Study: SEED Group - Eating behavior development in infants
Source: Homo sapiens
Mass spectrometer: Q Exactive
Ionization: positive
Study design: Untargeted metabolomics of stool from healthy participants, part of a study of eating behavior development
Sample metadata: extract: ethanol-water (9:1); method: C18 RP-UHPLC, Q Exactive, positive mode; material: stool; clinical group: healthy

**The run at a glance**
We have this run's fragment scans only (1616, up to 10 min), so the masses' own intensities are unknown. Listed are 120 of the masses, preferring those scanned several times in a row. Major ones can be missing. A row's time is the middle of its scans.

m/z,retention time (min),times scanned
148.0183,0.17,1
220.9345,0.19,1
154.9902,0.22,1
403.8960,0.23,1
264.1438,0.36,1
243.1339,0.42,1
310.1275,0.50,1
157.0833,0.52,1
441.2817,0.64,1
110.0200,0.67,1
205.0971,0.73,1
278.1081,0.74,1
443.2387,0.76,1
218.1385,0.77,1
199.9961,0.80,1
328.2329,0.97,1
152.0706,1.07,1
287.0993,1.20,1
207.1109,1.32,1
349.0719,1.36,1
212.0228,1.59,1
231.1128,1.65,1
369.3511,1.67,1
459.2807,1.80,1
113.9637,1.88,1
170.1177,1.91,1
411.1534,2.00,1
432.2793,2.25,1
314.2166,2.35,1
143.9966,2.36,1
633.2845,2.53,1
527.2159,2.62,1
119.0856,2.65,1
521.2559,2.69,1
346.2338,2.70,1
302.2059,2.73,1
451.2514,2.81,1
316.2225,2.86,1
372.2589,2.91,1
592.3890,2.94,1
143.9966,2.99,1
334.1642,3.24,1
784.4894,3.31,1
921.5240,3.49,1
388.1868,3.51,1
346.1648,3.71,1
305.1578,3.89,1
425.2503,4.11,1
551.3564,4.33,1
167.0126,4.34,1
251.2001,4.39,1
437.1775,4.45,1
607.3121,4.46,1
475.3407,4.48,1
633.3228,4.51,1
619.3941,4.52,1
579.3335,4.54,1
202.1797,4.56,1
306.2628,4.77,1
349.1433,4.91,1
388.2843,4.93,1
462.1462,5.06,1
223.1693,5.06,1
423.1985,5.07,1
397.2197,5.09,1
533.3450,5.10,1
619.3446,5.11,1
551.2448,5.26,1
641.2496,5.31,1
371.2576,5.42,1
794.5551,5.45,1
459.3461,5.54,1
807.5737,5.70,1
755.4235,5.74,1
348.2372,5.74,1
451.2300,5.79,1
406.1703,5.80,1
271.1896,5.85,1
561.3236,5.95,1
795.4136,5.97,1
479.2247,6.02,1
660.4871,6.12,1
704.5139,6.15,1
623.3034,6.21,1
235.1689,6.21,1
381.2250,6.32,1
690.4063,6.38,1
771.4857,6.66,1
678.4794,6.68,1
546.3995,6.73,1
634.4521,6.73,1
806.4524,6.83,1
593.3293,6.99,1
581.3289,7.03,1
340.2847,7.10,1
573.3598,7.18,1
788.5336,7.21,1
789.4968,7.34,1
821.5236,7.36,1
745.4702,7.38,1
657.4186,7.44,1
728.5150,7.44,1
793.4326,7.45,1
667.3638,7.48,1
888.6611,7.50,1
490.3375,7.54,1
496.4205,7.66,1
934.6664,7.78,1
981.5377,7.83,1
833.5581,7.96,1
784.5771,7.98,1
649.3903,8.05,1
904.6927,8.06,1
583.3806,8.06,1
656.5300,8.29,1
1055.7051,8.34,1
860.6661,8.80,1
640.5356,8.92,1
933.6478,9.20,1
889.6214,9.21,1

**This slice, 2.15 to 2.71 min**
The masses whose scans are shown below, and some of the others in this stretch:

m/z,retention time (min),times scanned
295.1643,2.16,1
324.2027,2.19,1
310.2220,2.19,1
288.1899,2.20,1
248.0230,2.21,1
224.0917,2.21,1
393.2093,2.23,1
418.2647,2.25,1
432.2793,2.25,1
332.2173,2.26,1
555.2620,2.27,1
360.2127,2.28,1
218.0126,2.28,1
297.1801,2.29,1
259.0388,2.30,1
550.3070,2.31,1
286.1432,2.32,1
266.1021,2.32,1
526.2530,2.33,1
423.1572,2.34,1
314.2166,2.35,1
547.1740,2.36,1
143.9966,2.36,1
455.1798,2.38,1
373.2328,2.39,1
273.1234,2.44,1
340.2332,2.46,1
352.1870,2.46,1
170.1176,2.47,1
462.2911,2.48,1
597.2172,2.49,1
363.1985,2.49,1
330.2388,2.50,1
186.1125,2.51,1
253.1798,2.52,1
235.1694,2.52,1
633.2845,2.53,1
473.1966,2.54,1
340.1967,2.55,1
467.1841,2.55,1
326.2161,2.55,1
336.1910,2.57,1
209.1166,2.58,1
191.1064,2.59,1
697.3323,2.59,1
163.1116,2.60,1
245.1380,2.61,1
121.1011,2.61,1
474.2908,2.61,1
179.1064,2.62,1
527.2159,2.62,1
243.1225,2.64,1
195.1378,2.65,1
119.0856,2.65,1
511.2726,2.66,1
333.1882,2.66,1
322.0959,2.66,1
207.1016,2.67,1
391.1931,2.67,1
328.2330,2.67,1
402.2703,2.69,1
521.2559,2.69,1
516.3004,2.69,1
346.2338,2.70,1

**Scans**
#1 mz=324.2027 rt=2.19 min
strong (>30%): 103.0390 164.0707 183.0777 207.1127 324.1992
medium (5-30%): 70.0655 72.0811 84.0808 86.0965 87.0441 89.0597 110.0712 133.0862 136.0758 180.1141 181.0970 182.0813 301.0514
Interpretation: Low-mass fragments fit 103.0390 C4H7O3+, 89.0597 C4H9O2+, 87.0441 C4H7O2+, 86.0965 C5H12N+, 84.0808 C5H10N+. Possible markers: 89.0597 (polyethylene glycol unit), 86.0965 (leucine or isoleucine immonium), 84.0808 (lysine or pipecolate immonium).

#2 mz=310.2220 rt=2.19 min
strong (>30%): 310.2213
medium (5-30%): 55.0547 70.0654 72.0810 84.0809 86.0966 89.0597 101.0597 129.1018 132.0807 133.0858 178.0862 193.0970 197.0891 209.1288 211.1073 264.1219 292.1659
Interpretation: Fragment formulas: 132.0807 C9H10N+, 101.0597 C5H9O2+, 89.0597 C4H9O2+, 86.0966 C5H12N+, 84.0809 C5H10N+, 70.0654 C4H8N+. Best ion formula, uncertain: C14H32NO6+. Estimated probability 0.51.

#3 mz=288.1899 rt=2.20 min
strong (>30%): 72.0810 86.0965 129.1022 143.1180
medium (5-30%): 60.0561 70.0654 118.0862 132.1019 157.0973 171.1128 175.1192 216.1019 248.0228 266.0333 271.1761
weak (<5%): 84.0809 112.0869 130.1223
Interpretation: Fragments: 143.1180 C7H15N2O+, 129.1022 C6H13N2O+, 86.0965 C5H12N+. C13H26N3O4+; most likely C13H25N3O4 as [M+H]+. No structure assigned. Estimated probability 0.93.
Structure candidates for C13H25N3O4 [M+H]+, most likely first: 31% Gly-Val-Leu, CC(C)CC(NC(=O)C(NC(=O)CN)C(C)C)C(=O)O | 7% Gly-Val-Ile, CCC(C)C(NC(=O)C(NC(=O)CN)C(C)C)C(=O)O | 62% none of these

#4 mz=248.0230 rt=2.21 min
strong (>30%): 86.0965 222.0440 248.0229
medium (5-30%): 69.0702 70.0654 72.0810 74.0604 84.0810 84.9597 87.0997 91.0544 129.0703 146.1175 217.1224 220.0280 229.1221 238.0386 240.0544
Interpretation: Reads as calcium adduct ion (CaC10H10NO4+). This scan alone may not settle the call. Estimated probability 0.80.

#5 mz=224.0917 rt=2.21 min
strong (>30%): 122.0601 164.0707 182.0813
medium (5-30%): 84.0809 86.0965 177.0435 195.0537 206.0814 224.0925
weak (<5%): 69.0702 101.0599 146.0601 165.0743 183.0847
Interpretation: Fragments: 206.0814 C11H12NO3+, 182.0813 C9H12NO3+, 164.0707 C9H10NO2+, 122.0601 C7H8NO+, 84.0809 C5H10N+. C11H14NO4+; most likely C11H13NO4 as [M+H]+. No structure assigned. Estimated probability 0.95. Likely class: Phenylpropanoic acids.
Structure candidates for C11H13NO4 [M+H]+, most likely first: 26% 3-(3-acetamido-4-hydroxyphenyl)propanoic acid, CC(=O)Nc1cc(CCC(=O)O)ccc1O | 74% none of these

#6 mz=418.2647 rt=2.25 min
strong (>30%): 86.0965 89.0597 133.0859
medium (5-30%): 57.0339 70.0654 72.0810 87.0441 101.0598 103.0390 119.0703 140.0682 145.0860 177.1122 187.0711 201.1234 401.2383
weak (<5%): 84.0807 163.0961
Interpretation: Peaks explained: 401.2383 C17H37O10+, 177.1122 C8H17O4+, 101.0598 C5H9O2+, 89.0597 C4H9O2+. The ion is C17H40NO10+. Estimated probability 0.99.

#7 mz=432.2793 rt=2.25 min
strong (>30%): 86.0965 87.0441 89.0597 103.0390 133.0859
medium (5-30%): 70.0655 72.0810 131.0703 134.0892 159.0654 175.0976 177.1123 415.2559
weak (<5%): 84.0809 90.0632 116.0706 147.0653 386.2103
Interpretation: Assigned product ions: 415.2559 C18H39O10+, 177.1123 C8H17O4+, 131.0703 C6H11O3+, 103.0390 C4H7O3+, 89.0597 C4H9O2+, 87.0441 C4H7O2+. The ion is C18H42NO10+. Estimated probability 0.93.

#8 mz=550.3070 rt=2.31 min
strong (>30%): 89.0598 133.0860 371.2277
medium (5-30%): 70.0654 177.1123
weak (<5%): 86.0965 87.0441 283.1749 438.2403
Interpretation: Fragment formulas: 371.2277 C16H35O9+, 177.1123 C8H17O4+, 89.0598 C4H9O2+. C22H48NO14+; most likely C22H44O14 as [M+NH4]+. No structure assigned. Estimated probability 0.99.
Structure candidates for C22H44O14 [M+NH4]+, most likely first: 20% OCCOCCOCCOCCOCCOCCOCCOCCOC1OC(CO)C(O)C(O)C1O (in silico) | 80% none of these

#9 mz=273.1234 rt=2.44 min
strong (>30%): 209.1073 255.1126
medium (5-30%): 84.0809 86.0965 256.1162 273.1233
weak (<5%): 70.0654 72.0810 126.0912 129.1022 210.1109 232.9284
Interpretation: Assigned product ions: 255.1126 C15H15N2O2+, 209.1073 C14H13N2+. C15H17N2O3+; most likely C15H16N2O3 as [M+H]+. No structure assigned. Estimated probability 0.79. Likely class: Carboxylic acids and derivatives.

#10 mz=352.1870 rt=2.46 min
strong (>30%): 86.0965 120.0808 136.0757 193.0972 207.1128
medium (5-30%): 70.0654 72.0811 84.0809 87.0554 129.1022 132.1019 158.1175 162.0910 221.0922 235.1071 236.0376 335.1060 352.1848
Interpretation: C17H26N3O5+; most likely C17H25N3O5 as [M+H]+. No structure assigned. Estimated probability 0.98.

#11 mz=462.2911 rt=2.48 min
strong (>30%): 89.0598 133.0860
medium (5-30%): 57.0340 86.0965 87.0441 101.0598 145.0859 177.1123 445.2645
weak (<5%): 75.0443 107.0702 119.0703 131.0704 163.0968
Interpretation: Peaks explained: 101.0598 C5H9O2+, 89.0598 C4H9O2+. The ion is C19H44NO11+. Estimated probability 0.98.

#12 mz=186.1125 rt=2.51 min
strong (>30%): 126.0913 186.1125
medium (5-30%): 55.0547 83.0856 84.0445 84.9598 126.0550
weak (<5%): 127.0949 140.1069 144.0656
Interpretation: Fragment formulas: 126.0913 C7H12NO+, 126.0550 C6H8NO2+, 83.0856 C6H11+. The ion is C9H16NO3+. Estimated probability 0.99.

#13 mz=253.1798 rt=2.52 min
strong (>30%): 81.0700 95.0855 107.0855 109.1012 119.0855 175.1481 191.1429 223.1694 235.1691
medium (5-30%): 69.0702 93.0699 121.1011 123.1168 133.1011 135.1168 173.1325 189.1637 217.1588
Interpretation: Fragment formulas: 235.1691 C15H23O2+, 95.0855 C7H11+. C15H25O3+; most likely C15H24O3 as [M+H]+. No structure assigned. Estimated probability 0.88.

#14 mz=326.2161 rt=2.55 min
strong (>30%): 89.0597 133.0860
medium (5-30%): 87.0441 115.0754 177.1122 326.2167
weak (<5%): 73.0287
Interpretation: Fragment formulas: 115.0754 C6H11O2+, 89.0597 C4H9O2+. C14H32NO7+; most likely C14H28O7 as [M+NH4]+. No structure assigned. Estimated probability 0.93.
Structure candidates, most likely first: 45% 21-Crown-7, C1COCCOCCOCCOCCOCCOCCO1 as [M+NH4]+ | 12% C=COCCOCCOCCOCCOCCOCCO as [M+NH4]+ | 7% 2-methyl-1,3,6,9,12,15,18-heptaoxacycloicosane, CC1OCCOCCOCCOCCOCCOCCO1 as [M+NH4]+ | 3% NCCOCCOCCOCCOCCOCCOCCO as [M+H]+ | 33% none of these

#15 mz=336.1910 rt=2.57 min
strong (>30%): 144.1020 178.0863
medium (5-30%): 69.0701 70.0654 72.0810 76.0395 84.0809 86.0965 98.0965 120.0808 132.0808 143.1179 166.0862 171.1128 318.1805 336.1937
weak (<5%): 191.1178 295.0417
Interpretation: Assigned product ions: 318.1805 C17H24N3O3+, 178.0863 C10H12NO2+, 144.1020 C7H14NO2+, 143.1179 C7H15N2O+, 120.0808 C8H10N+, 72.0810 C4H10N+. C17H26N3O4+; most likely C17H25N3O4 as [M+H]+. No structure assigned. Estimated probability 0.83.

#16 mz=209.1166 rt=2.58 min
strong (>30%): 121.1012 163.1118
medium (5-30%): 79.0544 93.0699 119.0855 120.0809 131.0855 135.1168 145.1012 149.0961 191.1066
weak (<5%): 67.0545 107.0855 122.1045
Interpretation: Fragments: 191.1066 C12H15O2+, 163.1118 C11H15O+, 135.1168 C10H15+. C12H17O3+; most likely C12H16O3 as [M+H]+. No structure assigned. Estimated probability 0.84.

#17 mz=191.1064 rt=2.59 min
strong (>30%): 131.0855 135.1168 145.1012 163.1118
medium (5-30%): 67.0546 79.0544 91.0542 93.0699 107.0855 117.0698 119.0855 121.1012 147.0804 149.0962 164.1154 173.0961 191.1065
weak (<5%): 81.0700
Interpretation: Elutes with scan 16, and the two masses fit one molecule, C12H16O3, as [M+H]+ there and [M+H-H2O]+ here. So this ion is probably C12H15O2+.

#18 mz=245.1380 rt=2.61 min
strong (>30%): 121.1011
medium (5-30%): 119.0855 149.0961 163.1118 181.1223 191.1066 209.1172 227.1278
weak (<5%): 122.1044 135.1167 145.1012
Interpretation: Fragments: 191.1066 C12H15O2+, 163.1118 C11H15O+. C12H21O5+; most likely C12H20O5 as [M+H]+. No structure assigned. Estimated probability 0.99.

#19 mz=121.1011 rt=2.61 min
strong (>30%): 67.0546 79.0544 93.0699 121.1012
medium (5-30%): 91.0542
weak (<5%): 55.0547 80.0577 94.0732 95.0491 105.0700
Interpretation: Fragment formulas: 93.0699 C7H9+, 79.0544 C6H7+. The ion is C9H13+. Estimated probability 1.00.

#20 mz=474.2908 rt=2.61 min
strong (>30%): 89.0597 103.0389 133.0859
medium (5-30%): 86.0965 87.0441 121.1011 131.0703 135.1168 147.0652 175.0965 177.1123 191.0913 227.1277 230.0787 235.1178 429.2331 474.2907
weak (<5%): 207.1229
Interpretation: Assigned ions: 177.1123 C8H17O4+, 103.0389 C4H7O3+, 89.0597 C4H9O2+, 87.0441 C4H7O2+. C20H44NO11+; most likely C20H40O11 as [M+NH4]+. No structure assigned. Estimated probability 0.97.
Structure candidates for C20H40O11 [M+NH4]+, most likely first: 19% CCOC(=O)COCCOCCOCCOCCOCCOCCOCCOCCO (in silico) | 81% none of these

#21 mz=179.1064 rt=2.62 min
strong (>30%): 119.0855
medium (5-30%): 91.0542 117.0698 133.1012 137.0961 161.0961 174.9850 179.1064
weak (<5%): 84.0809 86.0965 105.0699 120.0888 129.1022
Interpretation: Fragment formulas: 161.0961 C11H13O+, 137.0961 C9H13O+, 119.0855 C9H11+, 91.0542 C7H7+. The ion is C11H15O2+. Estimated probability 1.00.

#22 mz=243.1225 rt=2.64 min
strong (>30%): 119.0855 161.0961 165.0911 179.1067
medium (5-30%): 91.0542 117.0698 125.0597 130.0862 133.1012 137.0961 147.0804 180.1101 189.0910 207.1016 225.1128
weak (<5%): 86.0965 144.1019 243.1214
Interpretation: Fragments: 207.1016 C12H15O3+, 179.1067 C11H15O2+, 165.0911 C10H13O2+, 161.0961 C11H13O+, 137.0961 C9H13O+, 119.0855 C9H11+. C12H19O5+; most likely C12H18O5 as [M+H]+. No structure assigned. Estimated probability 0.89.

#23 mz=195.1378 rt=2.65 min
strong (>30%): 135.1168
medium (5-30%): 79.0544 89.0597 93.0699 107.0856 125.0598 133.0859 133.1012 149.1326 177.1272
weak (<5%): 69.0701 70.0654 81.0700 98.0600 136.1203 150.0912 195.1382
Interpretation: Fragments: 177.1272 C12H17O+, 149.1326 C11H17+, 135.1168 C10H15+, 107.0856 C8H11+, 93.0699 C7H9+, 79.0544 C6H7+. The ion is C12H19O2+. Estimated probability 1.00.

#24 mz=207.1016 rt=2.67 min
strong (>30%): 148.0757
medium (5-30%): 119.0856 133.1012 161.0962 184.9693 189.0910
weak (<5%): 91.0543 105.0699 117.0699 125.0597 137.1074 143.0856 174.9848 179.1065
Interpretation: Precursor loses CH2O2 to 161.0962. Fragment formulas: 189.0910 C12H13O2+, 161.0962 C11H13O+, 119.0856 C9H11+, 91.0543 C7H7+. The ion is C12H15O3+. Much of the strong signal is not assigned to this ion.

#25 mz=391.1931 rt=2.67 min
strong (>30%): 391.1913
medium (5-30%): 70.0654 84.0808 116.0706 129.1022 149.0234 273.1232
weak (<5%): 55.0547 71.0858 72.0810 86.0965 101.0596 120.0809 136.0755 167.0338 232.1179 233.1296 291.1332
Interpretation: Low-mass fragments fit 129.1022 C6H13N2O+, 116.0706 C5H10NO2+, 86.0965 C5H12N+, 84.0808 C5H10N+, 70.0654 C4H8N+. Possible markers: 86.0965 (leucine or isoleucine immonium), 84.0808 (lysine or pipecolate immonium), 70.0654 (proline immonium).

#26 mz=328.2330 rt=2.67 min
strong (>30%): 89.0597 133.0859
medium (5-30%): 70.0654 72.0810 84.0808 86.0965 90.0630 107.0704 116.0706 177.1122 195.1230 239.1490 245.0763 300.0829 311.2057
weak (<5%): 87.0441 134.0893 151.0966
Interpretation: Fragment formulas: 311.2057 C14H31O7+, 177.1122 C8H17O4+, 89.0597 C4H9O2+. C14H34NO7+; most likely C14H30O7 as [M+NH4]+. No structure assigned. Estimated probability 0.90. Likely class: Organooxygen compounds.
Structure candidates for C14H30O7 [M+NH4]+, most likely first: 48% CCOCCOCCOCCOCCOCCOCCO | 3% CCC(O)COCCOCCOCCOCCOCCO | 49% none of these

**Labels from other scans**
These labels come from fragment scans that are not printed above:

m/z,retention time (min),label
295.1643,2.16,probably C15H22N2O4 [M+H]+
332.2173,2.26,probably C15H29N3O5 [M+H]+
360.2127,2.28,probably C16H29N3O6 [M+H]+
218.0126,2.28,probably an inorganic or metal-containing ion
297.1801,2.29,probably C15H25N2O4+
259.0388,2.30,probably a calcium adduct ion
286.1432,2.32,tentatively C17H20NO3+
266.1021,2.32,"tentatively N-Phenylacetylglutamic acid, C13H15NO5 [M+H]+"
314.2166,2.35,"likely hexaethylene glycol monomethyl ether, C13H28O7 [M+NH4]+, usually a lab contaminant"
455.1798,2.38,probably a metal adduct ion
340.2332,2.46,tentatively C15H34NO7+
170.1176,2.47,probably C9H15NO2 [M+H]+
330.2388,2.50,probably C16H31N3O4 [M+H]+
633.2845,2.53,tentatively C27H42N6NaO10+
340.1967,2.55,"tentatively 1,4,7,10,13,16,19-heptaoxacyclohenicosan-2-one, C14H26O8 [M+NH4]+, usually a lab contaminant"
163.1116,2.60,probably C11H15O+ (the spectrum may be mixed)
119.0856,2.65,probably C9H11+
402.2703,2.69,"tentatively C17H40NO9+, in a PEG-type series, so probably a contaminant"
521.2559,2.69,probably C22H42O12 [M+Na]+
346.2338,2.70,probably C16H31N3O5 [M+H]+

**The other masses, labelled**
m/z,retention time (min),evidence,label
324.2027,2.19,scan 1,unknown
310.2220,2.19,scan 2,tentatively C14H32NO6+
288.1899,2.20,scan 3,probably C13H25N3O4 [M+H]+
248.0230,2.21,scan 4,probably a calcium adduct ion
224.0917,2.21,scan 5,probably C11H13NO4 [M+H]+
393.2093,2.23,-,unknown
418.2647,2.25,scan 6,"C17H40NO10+, in a PEG-type series, so probably a contaminant"
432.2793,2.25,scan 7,C18H42NO10+
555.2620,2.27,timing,probably [M+Na]+ of the molecule that gives 550.3070 (C22H44O14)
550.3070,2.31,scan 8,probably C22H44O14 [M+NH4]+
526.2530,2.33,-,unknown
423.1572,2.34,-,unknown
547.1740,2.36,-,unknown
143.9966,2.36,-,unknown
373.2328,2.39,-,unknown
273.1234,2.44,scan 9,probably C15H16N2O3 [M+H]+
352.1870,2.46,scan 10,probably C17H25N3O5 [M+H]+
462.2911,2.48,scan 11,"C19H44NO11+, in a PEG-type series, so probably a contaminant"
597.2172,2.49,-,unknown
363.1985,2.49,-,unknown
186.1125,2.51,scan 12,C9H16NO3+
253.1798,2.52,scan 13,probably C15H24O3 [M+H]+
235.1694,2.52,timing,probably [M+H-H2O]+ of the molecule that gives 253.1798 (C15H24O3)
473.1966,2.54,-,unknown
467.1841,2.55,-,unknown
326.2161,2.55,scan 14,probably C14H28O7 [M+NH4]+
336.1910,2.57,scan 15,probably C17H25N3O4 [M+H]+
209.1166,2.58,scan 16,probably C12H16O3 [M+H]+
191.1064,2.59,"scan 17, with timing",probably [M+H-H2O]+ of the molecule that gives 209.1166 (C12H16O3)
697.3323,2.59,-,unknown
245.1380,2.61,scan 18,probably C12H20O5 [M+H]+
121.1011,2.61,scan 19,C9H13+
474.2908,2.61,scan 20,probably C20H40O11 [M+NH4]+
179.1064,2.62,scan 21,C11H15O2+
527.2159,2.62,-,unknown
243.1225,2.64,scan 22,probably C12H18O5 [M+H]+
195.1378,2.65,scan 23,C12H19O2+
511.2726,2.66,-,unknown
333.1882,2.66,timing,"probably [M+Na]+ of the molecule that gives 328.2330 (C14H30O7), in a PEG-type series, so probably a contaminant"
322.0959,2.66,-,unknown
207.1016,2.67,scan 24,probably C12H15O3+ (the spectrum may be mixed)
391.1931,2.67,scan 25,unknown
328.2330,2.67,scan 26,"probably C14H30O7 [M+NH4]+, in a PEG-type series, so probably a contaminant"
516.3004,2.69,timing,probably [M+NH4]+ of the molecule that gives 521.2559 (C22H42O12)

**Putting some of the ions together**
- At 2.31 min, 2 masses probably come from one molecule, C22H44O14: 550.3070 [M+NH4]+ and 555.2620 [M+Na]+.
- At 2.52 min, 2 masses probably come from one molecule, C15H24O3: 253.1798 [M+H]+ and 235.1694 [M+H-H2O]+.
- At 2.58 min, 2 masses probably come from one molecule, C12H16O3: 209.1166 [M+H]+ and 191.1064 [M+H-H2O]+.
- At 2.67 min, 2 masses probably come from one molecule, C14H30O7, in a PEG-type series, so probably a contaminant: 328.2330 [M+NH4]+ and 333.1882 [M+Na]+.
- At 2.69 min, 2 masses probably come from one molecule, C22H42O12: 521.2559 [M+Na]+ and 516.3004 [M+NH4]+.